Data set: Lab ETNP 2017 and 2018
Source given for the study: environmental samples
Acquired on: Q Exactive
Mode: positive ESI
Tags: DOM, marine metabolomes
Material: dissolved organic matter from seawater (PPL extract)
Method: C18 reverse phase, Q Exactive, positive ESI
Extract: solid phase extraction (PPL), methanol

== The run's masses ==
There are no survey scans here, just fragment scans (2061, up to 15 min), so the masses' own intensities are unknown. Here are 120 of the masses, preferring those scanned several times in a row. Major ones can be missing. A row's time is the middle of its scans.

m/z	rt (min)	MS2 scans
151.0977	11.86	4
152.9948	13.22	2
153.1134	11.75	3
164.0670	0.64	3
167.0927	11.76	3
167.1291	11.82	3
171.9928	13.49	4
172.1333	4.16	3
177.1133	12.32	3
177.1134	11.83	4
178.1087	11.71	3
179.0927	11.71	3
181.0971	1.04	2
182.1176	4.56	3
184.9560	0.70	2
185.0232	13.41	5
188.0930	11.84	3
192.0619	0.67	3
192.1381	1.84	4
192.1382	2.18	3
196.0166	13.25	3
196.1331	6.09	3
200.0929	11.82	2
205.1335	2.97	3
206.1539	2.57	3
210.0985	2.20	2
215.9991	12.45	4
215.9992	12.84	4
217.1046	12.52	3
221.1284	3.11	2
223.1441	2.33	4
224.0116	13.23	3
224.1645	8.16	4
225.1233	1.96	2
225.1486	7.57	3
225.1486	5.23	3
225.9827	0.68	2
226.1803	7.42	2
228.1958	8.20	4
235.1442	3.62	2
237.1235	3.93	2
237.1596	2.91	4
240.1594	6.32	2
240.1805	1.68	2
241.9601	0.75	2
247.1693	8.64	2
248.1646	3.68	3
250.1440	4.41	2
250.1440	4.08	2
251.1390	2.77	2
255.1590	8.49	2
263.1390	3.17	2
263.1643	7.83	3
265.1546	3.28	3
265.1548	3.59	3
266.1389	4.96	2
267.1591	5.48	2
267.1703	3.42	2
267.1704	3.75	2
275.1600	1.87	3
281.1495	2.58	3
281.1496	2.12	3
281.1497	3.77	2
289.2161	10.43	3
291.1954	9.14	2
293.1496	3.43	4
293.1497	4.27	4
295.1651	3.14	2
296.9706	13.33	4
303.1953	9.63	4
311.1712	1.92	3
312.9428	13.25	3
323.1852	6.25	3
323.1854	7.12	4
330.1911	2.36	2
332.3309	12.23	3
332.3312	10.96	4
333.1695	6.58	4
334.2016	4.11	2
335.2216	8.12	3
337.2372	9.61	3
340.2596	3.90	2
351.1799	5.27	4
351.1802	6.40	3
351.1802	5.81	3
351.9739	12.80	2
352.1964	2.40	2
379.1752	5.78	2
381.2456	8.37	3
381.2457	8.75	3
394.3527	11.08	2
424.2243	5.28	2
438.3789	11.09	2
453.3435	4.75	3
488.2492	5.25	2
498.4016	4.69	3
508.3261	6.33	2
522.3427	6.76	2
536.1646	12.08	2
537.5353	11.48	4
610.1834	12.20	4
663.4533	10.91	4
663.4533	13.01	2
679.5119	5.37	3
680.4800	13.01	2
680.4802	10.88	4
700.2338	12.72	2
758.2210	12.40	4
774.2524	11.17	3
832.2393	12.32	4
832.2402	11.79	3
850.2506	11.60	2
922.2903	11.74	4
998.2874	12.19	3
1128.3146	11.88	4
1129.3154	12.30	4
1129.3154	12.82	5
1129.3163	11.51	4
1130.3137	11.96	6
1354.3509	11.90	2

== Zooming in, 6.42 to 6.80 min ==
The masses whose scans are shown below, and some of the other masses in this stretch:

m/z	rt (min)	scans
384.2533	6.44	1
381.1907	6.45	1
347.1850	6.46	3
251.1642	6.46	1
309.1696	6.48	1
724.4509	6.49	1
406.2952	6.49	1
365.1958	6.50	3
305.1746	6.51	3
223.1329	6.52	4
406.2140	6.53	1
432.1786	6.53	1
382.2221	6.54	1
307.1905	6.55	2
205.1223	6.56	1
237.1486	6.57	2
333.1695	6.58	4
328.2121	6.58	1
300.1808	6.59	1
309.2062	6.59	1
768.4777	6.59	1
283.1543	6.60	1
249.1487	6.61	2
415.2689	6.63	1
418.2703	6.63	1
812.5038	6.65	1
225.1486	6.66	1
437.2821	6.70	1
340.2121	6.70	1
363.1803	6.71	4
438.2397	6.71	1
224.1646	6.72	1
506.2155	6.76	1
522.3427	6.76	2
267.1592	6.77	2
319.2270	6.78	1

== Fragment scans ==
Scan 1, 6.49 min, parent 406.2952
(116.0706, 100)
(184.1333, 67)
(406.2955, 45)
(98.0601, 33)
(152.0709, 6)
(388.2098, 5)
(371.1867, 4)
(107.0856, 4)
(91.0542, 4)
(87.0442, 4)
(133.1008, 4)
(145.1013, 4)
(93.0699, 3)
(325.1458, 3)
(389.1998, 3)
The ion is C24H40NO4+. Confidence 0.96.
Annotated peaks: 98.0601 C5H8NO+; 116.0706 C5H10NO2+; 152.0709 C8H10NO2+; 184.1333 C10H18NO2+; 406.2955 C24H40NO4+ precursor

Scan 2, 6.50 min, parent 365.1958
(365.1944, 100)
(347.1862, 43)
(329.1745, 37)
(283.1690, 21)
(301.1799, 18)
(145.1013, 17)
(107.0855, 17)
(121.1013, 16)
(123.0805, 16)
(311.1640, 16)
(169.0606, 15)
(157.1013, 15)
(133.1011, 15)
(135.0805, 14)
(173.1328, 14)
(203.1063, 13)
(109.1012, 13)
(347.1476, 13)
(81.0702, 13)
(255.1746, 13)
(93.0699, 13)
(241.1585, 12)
The ion is C20H29O6+. Confidence 0.99.
Annotated peaks: 81.0702 C6H9+; 93.0699 C7H9+; 107.0855 C8H11+; 109.1012 C8H13+; 121.1013 C9H13+; 123.0805 C8H11O+; 133.1011 C10H13+; 135.0805 C9H11O+; 145.1013 C11H13+; 157.1013 C12H13+; 173.1328 C13H17+; 203.1063 C13H15O2+; 241.1585 C17H21O+; 255.1746 C18H23O+; 283.1690 C19H23O2+; 301.1799 C19H25O3+ (loss of CH2O2 + H2O); 311.1640 C20H23O3+ (loss of 3 H2O); 329.1745 C20H25O4+ (loss of 2 H2O); 347.1862 C20H27O5+ (loss of H2O); 365.1944 C20H29O6+ precursor

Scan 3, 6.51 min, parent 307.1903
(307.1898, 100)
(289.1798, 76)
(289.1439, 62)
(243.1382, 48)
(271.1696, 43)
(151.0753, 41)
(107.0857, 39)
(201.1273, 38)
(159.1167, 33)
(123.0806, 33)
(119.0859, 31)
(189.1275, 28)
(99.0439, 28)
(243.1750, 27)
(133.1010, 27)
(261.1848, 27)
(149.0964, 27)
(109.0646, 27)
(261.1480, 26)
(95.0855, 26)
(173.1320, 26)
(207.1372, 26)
The ion is C18H27O4+. Confidence 1.00.
Annotated peaks: 95.0855 C7H11+; 99.0439 C5H7O2+; 107.0857 C8H11+; 109.0646 C7H9O+; 119.0859 C9H11+; 123.0806 C8H11O+; 133.1010 C10H13+; 149.0964 C10H13O+; 151.0753 C9H11O2+; 159.1167 C12H15+; 173.1320 C13H17+; 189.1275 C13H17O+; 201.1273 C14H17O+; 207.1372 C13H19O2+; 243.1382 C16H19O2+; 243.1750 C17H23O+ (loss of CH2O2 + H2O); 261.1480 C16H21O3+ (loss of C2H6O); 261.1848 C17H25O2+ (loss of CH2O2); 271.1696 C18H23O2+ (loss of 2 H2O); 289.1798 C18H25O3+ (loss of H2O); 307.1898 C18H27O4+ precursor

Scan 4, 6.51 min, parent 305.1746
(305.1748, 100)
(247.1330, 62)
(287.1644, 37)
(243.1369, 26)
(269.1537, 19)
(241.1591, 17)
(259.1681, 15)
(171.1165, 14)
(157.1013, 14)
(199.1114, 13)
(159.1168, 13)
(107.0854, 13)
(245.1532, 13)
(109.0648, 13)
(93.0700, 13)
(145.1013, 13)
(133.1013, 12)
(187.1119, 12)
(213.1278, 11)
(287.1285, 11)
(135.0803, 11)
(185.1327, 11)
The ion is C18H25O4+. Confidence 1.00.
Annotated peaks: 93.0700 C7H9+; 107.0854 C8H11+; 109.0648 C7H9O+; 133.1013 C10H13+; 135.0803 C9H11O+; 145.1013 C11H13+; 157.1013 C12H13+; 159.1168 C12H15+; 171.1165 C13H15+; 185.1327 C14H17+; 187.1119 C13H15O+; 199.1114 C14H15O+; 213.1278 C15H17O+ (loss of C3H8O3); 241.1591 C17H21O+ (loss of CH2O2 + H2O); 245.1532 C16H21O2+ (loss of C2H4O2); 247.1330 C15H19O3+ (loss of C3H6O); 269.1537 C18H21O2+ (loss of 2 H2O); 287.1644 C18H23O3+ (loss of H2O); 305.1748 C18H25O4+ precursor

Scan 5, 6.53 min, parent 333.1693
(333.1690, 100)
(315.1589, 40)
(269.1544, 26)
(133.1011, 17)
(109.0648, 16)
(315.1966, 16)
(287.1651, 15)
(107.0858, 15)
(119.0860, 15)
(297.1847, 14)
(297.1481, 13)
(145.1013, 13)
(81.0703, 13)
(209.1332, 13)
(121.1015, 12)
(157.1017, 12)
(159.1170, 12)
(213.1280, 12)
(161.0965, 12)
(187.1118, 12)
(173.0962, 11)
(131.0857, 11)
The ion is C19H25O5+. Confidence 0.99.
Annotated peaks: 81.0703 C6H9+; 107.0858 C8H11+; 109.0648 C7H9O+; 119.0860 C9H11+; 121.1015 C9H13+; 131.0857 C10H11+; 133.1011 C10H13+; 145.1013 C11H13+; 157.1017 C12H13+; 159.1170 C12H15+; 161.0965 C11H13O+; 173.0962 C12H13O+; 187.1118 C13H15O+; 209.1332 C16H17+; 213.1280 C15H17O+; 269.1544 C18H21O2+ (loss of CH2O2 + H2O); 287.1651 C18H23O3+ (loss of CH2O2); 297.1481 C19H21O3+ (loss of 2 H2O); 315.1589 C19H23O4+ (loss of H2O); 333.1690 C19H25O5+ precursor

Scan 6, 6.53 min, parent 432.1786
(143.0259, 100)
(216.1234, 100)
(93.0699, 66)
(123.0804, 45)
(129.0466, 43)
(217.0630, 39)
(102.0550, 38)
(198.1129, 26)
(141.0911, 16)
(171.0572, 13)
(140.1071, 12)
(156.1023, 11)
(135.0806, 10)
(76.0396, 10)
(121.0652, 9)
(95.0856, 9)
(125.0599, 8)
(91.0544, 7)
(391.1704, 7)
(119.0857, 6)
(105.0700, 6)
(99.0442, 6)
Candidate ion formulas, none certain: C19H31NO8P+ 0.54. If C19H31NO8P+: fragments: 217.0630 C9H14O4P+, 216.1234 C10H18NO4+, 198.1129 C10H16NO3+, 156.1023 C8H14NO2+, 141.0911 C8H13O2+, 140.1071 C8H14NO+, 135.0806 C9H11O+, 125.0599 C7H9O2+, 123.0804 C8H11O+, 121.0652 C8H9O+, 119.0857 C9H11+, 105.0700 C8H9+, 102.0550 C4H8NO2+, 99.0442 C5H7O2+, 95.0856 C7H11+, 93.0699 C7H9+, 91.0544 C7H7+, 76.0396 C2H6NO2+.

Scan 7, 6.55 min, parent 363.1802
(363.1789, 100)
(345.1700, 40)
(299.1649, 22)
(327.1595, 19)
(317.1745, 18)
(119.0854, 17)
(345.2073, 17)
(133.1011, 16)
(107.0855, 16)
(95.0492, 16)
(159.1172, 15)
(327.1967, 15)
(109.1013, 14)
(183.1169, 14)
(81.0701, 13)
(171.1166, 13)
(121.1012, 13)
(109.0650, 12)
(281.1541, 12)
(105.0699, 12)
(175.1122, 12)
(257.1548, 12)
Ion C20H27O6+, likely [M+H]+ of C20H26O6; structure open. Confidence 0.90.
Annotated peaks: 81.0701 C6H9+; 95.0492 C6H7O+; 105.0699 C8H9+; 107.0855 C8H11+; 109.0650 C7H9O+; 109.1013 C8H13+; 119.0854 C9H11+; 121.1012 C9H13+; 133.1011 C10H13+; 159.1172 C12H15+; 171.1166 C13H15+; 175.1122 C12H15O+; 183.1169 C14H15+; 281.1541 C19H21O2+; 299.1649 C19H23O3+ (loss of CH2O2 + H2O); 317.1745 C19H25O4+ (loss of CH2O2); 327.1595 C20H23O4+ (loss of 2 H2O); 345.1700 C20H25O5+ (loss of H2O); 363.1789 C20H27O6+ precursor

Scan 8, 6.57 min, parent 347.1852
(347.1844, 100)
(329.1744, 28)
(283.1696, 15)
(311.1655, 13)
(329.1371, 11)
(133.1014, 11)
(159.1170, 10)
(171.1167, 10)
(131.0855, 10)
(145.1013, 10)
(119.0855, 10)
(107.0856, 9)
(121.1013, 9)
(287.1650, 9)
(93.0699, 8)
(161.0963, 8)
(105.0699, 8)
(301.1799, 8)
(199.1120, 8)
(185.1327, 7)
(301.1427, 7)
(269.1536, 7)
The ion is C20H27O5+. Confidence 0.99.
Annotated peaks: 93.0699 C7H9+; 105.0699 C8H9+; 107.0856 C8H11+; 119.0855 C9H11+; 121.1013 C9H13+; 131.0855 C10H11+; 133.1014 C10H13+; 145.1013 C11H13+; 159.1170 C12H15+; 161.0963 C11H13O+; 171.1167 C13H15+; 185.1327 C14H17+; 199.1120 C14H15O+; 269.1536 C18H21O2+ (loss of C2H6O3); 283.1696 C19H23O2+ (loss of CH2O2 + H2O); 287.1650 C18H23O3+ (loss of C2H4O2); 301.1427 C18H21O4+ (loss of C2H6O); 301.1799 C19H25O3+ (loss of CH2O2); 329.1744 C20H25O4+ (loss of H2O); 347.1844 C20H27O5+ precursor

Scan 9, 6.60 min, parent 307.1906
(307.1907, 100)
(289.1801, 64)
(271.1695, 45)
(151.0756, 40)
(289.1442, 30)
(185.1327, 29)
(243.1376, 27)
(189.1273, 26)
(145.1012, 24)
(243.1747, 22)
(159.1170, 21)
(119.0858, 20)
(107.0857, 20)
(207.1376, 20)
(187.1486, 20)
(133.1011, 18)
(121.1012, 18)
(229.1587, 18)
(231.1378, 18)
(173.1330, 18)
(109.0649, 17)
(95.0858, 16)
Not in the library, but it fragments like parthenolide (C=C1C(=O)OC2C1CCC(C)=CCCC1(C)OC21) offset by +58.0419 = +C3H6O. So [M+H]+ of C18H26O4. The scaffold is a hypothesis.
Annotated peaks: 95.0858 C7H11+; 107.0857 C8H11+; 109.0649 C7H9O+; 119.0858 C9H11+; 121.1012 C9H13+; 133.1011 C10H13+; 145.1012 C11H13+; 151.0756 C9H11O2+; 159.1170 C12H15+; 185.1327 C14H17+; 187.1486 C14H19+; 189.1273 C13H17O+; 229.1587 C16H21O+ (loss of C2H6O3); 231.1378 C15H19O2+ (loss of C3H8O2); 243.1747 C17H23O+ (loss of CH2O2 + H2O); 271.1695 C18H23O2+ (loss of 2 H2O); 289.1801 C18H25O3+ (loss of H2O); 307.1907 C18H27O4+ precursor

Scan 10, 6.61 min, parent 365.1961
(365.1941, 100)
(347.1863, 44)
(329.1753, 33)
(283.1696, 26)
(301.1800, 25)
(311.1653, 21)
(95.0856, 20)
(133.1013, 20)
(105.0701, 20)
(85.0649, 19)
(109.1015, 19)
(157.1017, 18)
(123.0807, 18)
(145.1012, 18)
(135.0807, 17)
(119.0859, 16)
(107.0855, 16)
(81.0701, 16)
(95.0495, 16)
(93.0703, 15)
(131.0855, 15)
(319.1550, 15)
Ion C20H29O6+, likely [M+H]+ of C20H28O6; structure open. Confidence 0.83.
Annotated peaks: 81.0701 C6H9+; 85.0649 C5H9O+; 93.0703 C7H9+; 95.0495 C6H7O+; 95.0856 C7H11+; 105.0701 C8H9+; 107.0855 C8H11+; 109.1015 C8H13+; 119.0859 C9H11+; 123.0807 C8H11O+; 131.0855 C10H11+; 133.1013 C10H13+; 135.0807 C9H11O+; 145.1012 C11H13+; 157.1017 C12H13+; 283.1696 C19H23O2+; 301.1800 C19H25O3+ (loss of CH2O2 + H2O); 319.1550 C18H23O5+ (loss of C2H6O); 329.1753 C20H25O4+ (loss of 2 H2O); 347.1863 C20H27O5+ (loss of H2O); 365.1941 C20H29O6+ precursor

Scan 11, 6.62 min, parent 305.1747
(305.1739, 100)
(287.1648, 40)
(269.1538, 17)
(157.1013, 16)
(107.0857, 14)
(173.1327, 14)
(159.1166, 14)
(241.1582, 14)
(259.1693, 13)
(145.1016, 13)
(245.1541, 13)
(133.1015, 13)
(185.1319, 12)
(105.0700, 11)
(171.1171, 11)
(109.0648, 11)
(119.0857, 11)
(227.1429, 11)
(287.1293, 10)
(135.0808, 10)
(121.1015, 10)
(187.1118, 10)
The ion is C18H25O4+. Confidence 1.00.
Annotated peaks: 105.0700 C8H9+; 107.0857 C8H11+; 109.0648 C7H9O+; 119.0857 C9H11+; 121.1015 C9H13+; 133.1015 C10H13+; 135.0808 C9H11O+; 145.1016 C11H13+; 157.1013 C12H13+; 159.1166 C12H15+; 171.1171 C13H15+; 173.1327 C13H17+; 185.1319 C14H17+; 187.1118 C13H15O+; 227.1429 C16H19O+ (loss of C2H6O3); 241.1582 C17H21O+ (loss of CH2O2 + H2O); 245.1541 C16H21O2+ (loss of C2H4O2); 259.1693 C17H23O2+ (loss of CH2O2); 269.1538 C18H21O2+ (loss of 2 H2O); 287.1648 C18H23O3+ (loss of H2O); 305.1739 C18H25O4+ precursor

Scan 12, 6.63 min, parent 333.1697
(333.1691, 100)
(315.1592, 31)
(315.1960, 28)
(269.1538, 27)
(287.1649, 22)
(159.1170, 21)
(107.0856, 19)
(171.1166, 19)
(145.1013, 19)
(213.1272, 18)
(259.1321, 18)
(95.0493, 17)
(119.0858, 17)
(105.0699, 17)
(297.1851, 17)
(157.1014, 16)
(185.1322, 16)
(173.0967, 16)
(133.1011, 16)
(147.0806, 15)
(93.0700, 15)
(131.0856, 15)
The ion is C19H25O5+. Confidence 0.99.
Annotated peaks: 93.0700 C7H9+; 95.0493 C6H7O+; 105.0699 C8H9+; 107.0856 C8H11+; 119.0858 C9H11+; 131.0856 C10H11+; 133.1011 C10H13+; 145.1013 C11H13+; 147.0806 C10H11O+; 157.1014 C12H13+; 159.1170 C12H15+; 171.1166 C13H15+; 173.0967 C12H13O+; 185.1322 C14H17+; 213.1272 C15H17O+; 259.1321 C16H19O3+ (loss of C3H6O2); 269.1538 C18H21O2+ (loss of CH2O2 + H2O); 287.1649 C18H23O3+ (loss of CH2O2); 315.1592 C19H23O4+ (loss of H2O); 333.1691 C19H25O5+ precursor

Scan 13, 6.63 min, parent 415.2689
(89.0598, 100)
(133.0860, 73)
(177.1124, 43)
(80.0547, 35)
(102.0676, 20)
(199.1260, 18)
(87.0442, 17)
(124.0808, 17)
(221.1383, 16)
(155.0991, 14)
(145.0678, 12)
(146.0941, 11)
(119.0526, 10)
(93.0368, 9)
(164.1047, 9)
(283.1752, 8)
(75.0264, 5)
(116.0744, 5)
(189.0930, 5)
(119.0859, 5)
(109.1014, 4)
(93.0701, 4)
Best ion formula, uncertain: C22H39O7+. Confidence 0.72.
Annotated peaks: 87.0442 C4H7O2+; 89.0598 C4H9O2+; 93.0701 C7H9+; 109.1014 C8H13+; 119.0859 C9H11+; 133.0860 C6H13O3+; 177.1124 C8H17O4+; 221.1383 C10H21O5+; 283.1752 C12H27O7+

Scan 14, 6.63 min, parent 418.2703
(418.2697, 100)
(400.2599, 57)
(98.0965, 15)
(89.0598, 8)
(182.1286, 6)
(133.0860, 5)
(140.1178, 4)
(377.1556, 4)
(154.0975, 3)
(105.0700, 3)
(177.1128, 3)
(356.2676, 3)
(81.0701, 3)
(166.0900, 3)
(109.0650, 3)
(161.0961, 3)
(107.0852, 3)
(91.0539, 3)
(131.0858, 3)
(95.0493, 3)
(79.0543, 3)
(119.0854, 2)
Ion C23H36N3O4+, likely [M+H]+ of C23H35N3O4; structure open. Confidence 0.87.
Annotated peaks: 79.0543 C6H7+; 81.0701 C6H9+; 91.0539 C7H7+; 95.0493 C6H7O+; 98.0965 C6H12N+; 105.0700 C8H9+; 107.0852 C8H11+; 109.0650 C7H9O+; 119.0854 C9H11+; 131.0858 C10H11+; 140.1178 C7H14N3+; 154.0975 C7H12N3O+; 161.0961 C11H13O+; 182.1286 C9H16N3O+; 400.2599 C23H34N3O3+ (loss of H2O); 418.2697 C23H36N3O4+ precursor

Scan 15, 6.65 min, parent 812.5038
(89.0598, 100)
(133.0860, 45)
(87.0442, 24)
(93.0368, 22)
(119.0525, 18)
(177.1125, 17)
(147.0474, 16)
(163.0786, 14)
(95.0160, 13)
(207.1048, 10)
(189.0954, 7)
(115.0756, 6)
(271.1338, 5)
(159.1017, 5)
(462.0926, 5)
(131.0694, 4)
Small ions: 159.1017 C8H15O3+, 133.0860 C6H13O3+, 115.0756 C6H11O2+, 89.0598 C4H9O2+, 87.0442 C4H7O2+. Commonly read as 133.0860 (polyethylene glycol unit), 89.0598 (polyethylene glycol unit), though other structures fit.

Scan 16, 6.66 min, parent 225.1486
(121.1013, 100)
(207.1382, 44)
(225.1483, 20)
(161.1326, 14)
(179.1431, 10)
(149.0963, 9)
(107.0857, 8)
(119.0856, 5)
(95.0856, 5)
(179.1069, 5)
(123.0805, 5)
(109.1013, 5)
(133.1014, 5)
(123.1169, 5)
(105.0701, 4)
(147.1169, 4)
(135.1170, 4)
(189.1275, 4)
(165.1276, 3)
Ion C13H21O3+, likely [M+H]+ of C13H20O3; structure open. Confidence 0.94.
Annotated peaks: 95.0856 C7H11+; 105.0701 C8H9+; 107.0857 C8H11+; 109.1013 C8H13+; 119.0856 C9H11+; 121.1013 C9H13+; 123.0805 C8H11O+; 123.1169 C9H15+; 133.1014 C10H13+ (loss of C3H8O3); 149.0963 C10H13O+ (loss of C3H8O2); 161.1326 C12H17+ (loss of CH2O2 + H2O); 179.1069 C11H15O2+ (loss of C2H6O); 179.1431 C12H19O+ (loss of CH2O2); 207.1382 C13H19O2+ (loss of H2O); 225.1483 C13H21O3+ precursor

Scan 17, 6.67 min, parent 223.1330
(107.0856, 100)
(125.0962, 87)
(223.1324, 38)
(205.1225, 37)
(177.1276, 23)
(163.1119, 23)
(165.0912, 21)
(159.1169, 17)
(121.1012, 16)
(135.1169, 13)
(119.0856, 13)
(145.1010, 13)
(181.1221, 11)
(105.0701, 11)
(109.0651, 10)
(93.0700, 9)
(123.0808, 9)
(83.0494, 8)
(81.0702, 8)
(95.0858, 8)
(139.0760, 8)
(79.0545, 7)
The ion is C13H19O3+. Confidence 1.00.
Annotated peaks: 79.0545 C6H7+; 81.0702 C6H9+; 83.0494 C5H7O+; 93.0700 C7H9+; 95.0858 C7H11+; 105.0701 C8H9+; 107.0856 C8H11+; 109.0651 C7H9O+; 119.0856 C9H11+; 121.1012 C9H13+; 123.0808 C8H11O+; 125.0962 C8H13O+ (loss of C5H6O2); 135.1169 C10H15+ (loss of C3H4O3); 139.0760 C8H11O2+ (loss of C5H8O); 145.1010 C11H13+ (loss of C2H6O3); 159.1169 C12H15+ (loss of CH2O2 + H2O); 163.1119 C11H15O+ (loss of C2H4O2); 165.0912 C10H13O2+ (loss of C3H6O); 177.1276 C12H17O+ (loss of CH2O2); 181.1221 C11H17O2+ (loss of C2H2O); 205.1225 C13H17O2+ (loss of H2O); 223.1324 C13H19O3+ precursor

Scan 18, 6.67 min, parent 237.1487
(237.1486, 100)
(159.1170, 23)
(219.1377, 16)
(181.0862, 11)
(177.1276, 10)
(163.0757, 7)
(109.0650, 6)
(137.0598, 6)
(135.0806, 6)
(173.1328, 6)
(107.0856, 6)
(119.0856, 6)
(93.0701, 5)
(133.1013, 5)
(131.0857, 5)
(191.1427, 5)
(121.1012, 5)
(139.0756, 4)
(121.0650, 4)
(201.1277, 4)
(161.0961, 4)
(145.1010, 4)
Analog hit: Dihydroartemisinin | CC1CCC2C(C)C(O)OC3OC4(C)CCC1C32OO4 | [M+H-2H2O]+ | delta -12.0000 | -C. Ion formula C14H21O3+. The link is tentative.
Annotated peaks: 93.0701 C7H9+; 107.0856 C8H11+; 109.0650 C7H9O+; 119.0856 C9H11+; 121.0650 C8H9O+; 121.1012 C9H13+; 131.0857 C10H11+; 133.1013 C10H13+; 135.0806 C9H11O+; 137.0598 C8H9O2+; 139.0756 C8H11O2+ (loss of C6H10O); 145.1010 C11H13+ (loss of C3H8O3); 159.1170 C12H15+ (loss of C2H6O3); 161.0961 C11H13O+ (loss of C3H8O2); 173.1328 C13H17+ (loss of CH2O2 + H2O); 177.1276 C12H17O+ (loss of C2H4O2); 191.1427 C13H19O+ (loss of CH2O2); 201.1277 C14H17O+ (loss of 2 H2O); 219.1377 C14H19O2+ (loss of H2O); 237.1486 C14H21O3+ precursor

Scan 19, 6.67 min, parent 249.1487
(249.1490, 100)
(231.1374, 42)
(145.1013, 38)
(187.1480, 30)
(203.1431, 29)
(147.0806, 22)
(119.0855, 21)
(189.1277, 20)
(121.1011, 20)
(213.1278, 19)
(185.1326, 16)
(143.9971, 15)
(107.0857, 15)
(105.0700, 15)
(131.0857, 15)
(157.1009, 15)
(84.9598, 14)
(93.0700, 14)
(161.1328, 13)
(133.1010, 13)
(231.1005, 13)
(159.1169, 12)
The ion is C15H21O3+. Confidence 1.00. Class: Prenol lipids.
Annotated peaks: 93.0700 C7H9+; 105.0700 C8H9+; 107.0857 C8H11+; 119.0855 C9H11+; 121.1011 C9H13+; 131.0857 C10H11+; 133.1010 C10H13+; 145.1013 C11H13+; 147.0806 C10H11O+; 157.1009 C12H13+ (loss of C3H8O3); 159.1169 C12H15+ (loss of C3H6O3); 161.1328 C12H17+ (loss of C3H4O3); 185.1326 C14H17+ (loss of CH2O2 + H2O); 187.1480 C14H19+ (loss of CH2O3); 189.1277 C13H17O+ (loss of C2H4O2); 203.1431 C14H19O+ (loss of CH2O2); 213.1278 C15H17O+ (loss of 2 H2O); 231.1374 C15H19O2+ (loss of H2O); 249.1490 C15H21O3+ precursor

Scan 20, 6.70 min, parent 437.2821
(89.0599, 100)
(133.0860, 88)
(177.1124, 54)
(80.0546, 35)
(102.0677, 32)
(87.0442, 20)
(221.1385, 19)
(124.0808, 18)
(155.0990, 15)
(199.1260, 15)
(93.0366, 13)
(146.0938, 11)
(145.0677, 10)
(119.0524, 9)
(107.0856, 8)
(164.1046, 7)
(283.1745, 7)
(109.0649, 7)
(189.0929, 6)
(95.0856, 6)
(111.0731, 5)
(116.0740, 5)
Small ions: 133.0860 C6H13O3+, 109.0649 C7H9O+, 107.0856 C8H11+, 95.0856 C7H11+, 89.0599 C4H9O2+, 87.0442 C4H7O2+. Commonly read as 133.0860 (polyethylene glycol unit), 89.0599 (polyethylene glycol unit), though other structures fit.

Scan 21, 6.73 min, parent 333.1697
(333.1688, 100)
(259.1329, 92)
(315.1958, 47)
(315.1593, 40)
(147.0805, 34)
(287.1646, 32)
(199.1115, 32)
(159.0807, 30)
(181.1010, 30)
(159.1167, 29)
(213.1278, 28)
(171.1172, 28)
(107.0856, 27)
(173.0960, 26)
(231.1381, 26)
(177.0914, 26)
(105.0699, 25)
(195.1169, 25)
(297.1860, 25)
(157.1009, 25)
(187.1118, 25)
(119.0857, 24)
The ion is C19H25O5+. Confidence 1.00.
Annotated peaks: 105.0699 C8H9+; 107.0856 C8H11+; 119.0857 C9H11+; 147.0805 C10H11O+; 157.1009 C12H13+; 159.0807 C11H11O+; 159.1167 C12H15+; 171.1172 C13H15+; 173.0960 C12H13O+; 177.0914 C11H13O2+; 181.1010 C14H13+; 187.1118 C13H15O+; 195.1169 C15H15+; 199.1115 C14H15O+; 213.1278 C15H17O+; 231.1381 C15H19O2+; 259.1329 C16H19O3+ (loss of C3H6O2); 287.1646 C18H23O3+ (loss of CH2O2); 315.1593 C19H23O4+ (loss of H2O); 333.1688 C19H25O5+ precursor

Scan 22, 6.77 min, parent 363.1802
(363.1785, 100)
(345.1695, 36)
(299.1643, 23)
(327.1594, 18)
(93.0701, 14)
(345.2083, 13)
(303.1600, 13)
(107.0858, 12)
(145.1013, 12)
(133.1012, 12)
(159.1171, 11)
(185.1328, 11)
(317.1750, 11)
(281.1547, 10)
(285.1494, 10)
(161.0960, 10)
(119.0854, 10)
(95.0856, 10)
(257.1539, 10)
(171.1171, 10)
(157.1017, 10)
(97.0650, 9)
Ion C20H27O6+, likely [M+H]+ of C20H26O6; structure open. Confidence 0.83.
Annotated peaks: 93.0701 C7H9+; 95.0856 C7H11+; 97.0650 C6H9O+; 107.0858 C8H11+; 119.0854 C9H11+; 133.1012 C10H13+; 145.1013 C11H13+; 157.1017 C12H13+; 159.1171 C12H15+; 161.0960 C11H13O+; 171.1171 C13H15+; 185.1328 C14H17+; 257.1539 C17H21O2+; 281.1547 C19H21O2+; 285.1494 C18H21O3+ (loss of C2H6O3); 299.1643 C19H23O3+ (loss of CH2O2 + H2O); 303.1600 C18H23O4+ (loss of C2H4O2); 317.1750 C19H25O4+ (loss of CH2O2); 327.1594 C20H23O4+ (loss of 2 H2O); 345.1695 C20H25O5+ (loss of H2O); 363.1785 C20H27O6+ precursor

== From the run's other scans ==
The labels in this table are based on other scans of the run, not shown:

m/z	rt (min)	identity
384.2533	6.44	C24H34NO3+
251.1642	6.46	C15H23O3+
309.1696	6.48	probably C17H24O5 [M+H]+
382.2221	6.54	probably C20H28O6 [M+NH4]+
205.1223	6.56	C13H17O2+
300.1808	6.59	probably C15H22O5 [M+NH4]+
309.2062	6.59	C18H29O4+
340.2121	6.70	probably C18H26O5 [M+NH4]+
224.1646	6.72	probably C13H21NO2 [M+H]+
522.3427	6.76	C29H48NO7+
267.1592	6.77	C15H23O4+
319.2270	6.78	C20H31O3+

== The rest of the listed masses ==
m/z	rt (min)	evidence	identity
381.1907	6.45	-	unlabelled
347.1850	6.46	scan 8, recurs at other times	C20H27O5+ (perhaps background, or a peak's tail)
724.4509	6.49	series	probably an ethoxylated polymer, in a series 44.026 Da apart in neutral mass
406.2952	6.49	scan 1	C24H40NO4+
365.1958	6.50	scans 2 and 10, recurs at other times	probably C20H28O6 [M+H]+ (perhaps background, or a peak's tail)
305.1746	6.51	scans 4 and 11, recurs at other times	C18H25O4+ (perhaps background, or a peak's tail)
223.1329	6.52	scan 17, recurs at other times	C13H19O3+ (perhaps background, or a peak's tail)
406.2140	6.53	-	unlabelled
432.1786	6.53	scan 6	unlabelled
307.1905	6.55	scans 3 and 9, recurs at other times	probably C18H26O4 [M+H]+ (perhaps background, or a peak's tail)
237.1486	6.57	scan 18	C14H21O3+
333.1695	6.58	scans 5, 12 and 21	C19H25O5+
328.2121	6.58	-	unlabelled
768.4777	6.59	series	probably an ethoxylated polymer, in a series 44.026 Da apart in neutral mass
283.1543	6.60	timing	probably [M+H]+ of the molecule that gives 300.1808 (C15H22O5)
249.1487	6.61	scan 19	C15H21O3+
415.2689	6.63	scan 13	tentatively C22H39O7+
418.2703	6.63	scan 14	probably C23H35N3O4 [M+H]+
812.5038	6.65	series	probably an ethoxylated polymer, in a series 44.026 Da apart in neutral mass
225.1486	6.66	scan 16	probably C13H20O3 [M+H]+
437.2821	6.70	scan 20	unlabelled
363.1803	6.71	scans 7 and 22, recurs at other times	probably C20H26O6 [M+H]+ (perhaps background, or a peak's tail)
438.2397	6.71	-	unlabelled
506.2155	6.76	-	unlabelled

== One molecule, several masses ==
- At 6.59 min, 2 masses probably come from one molecule, C15H22O5: 300.1808 [M+NH4]+ and 283.1543 [M+H]+.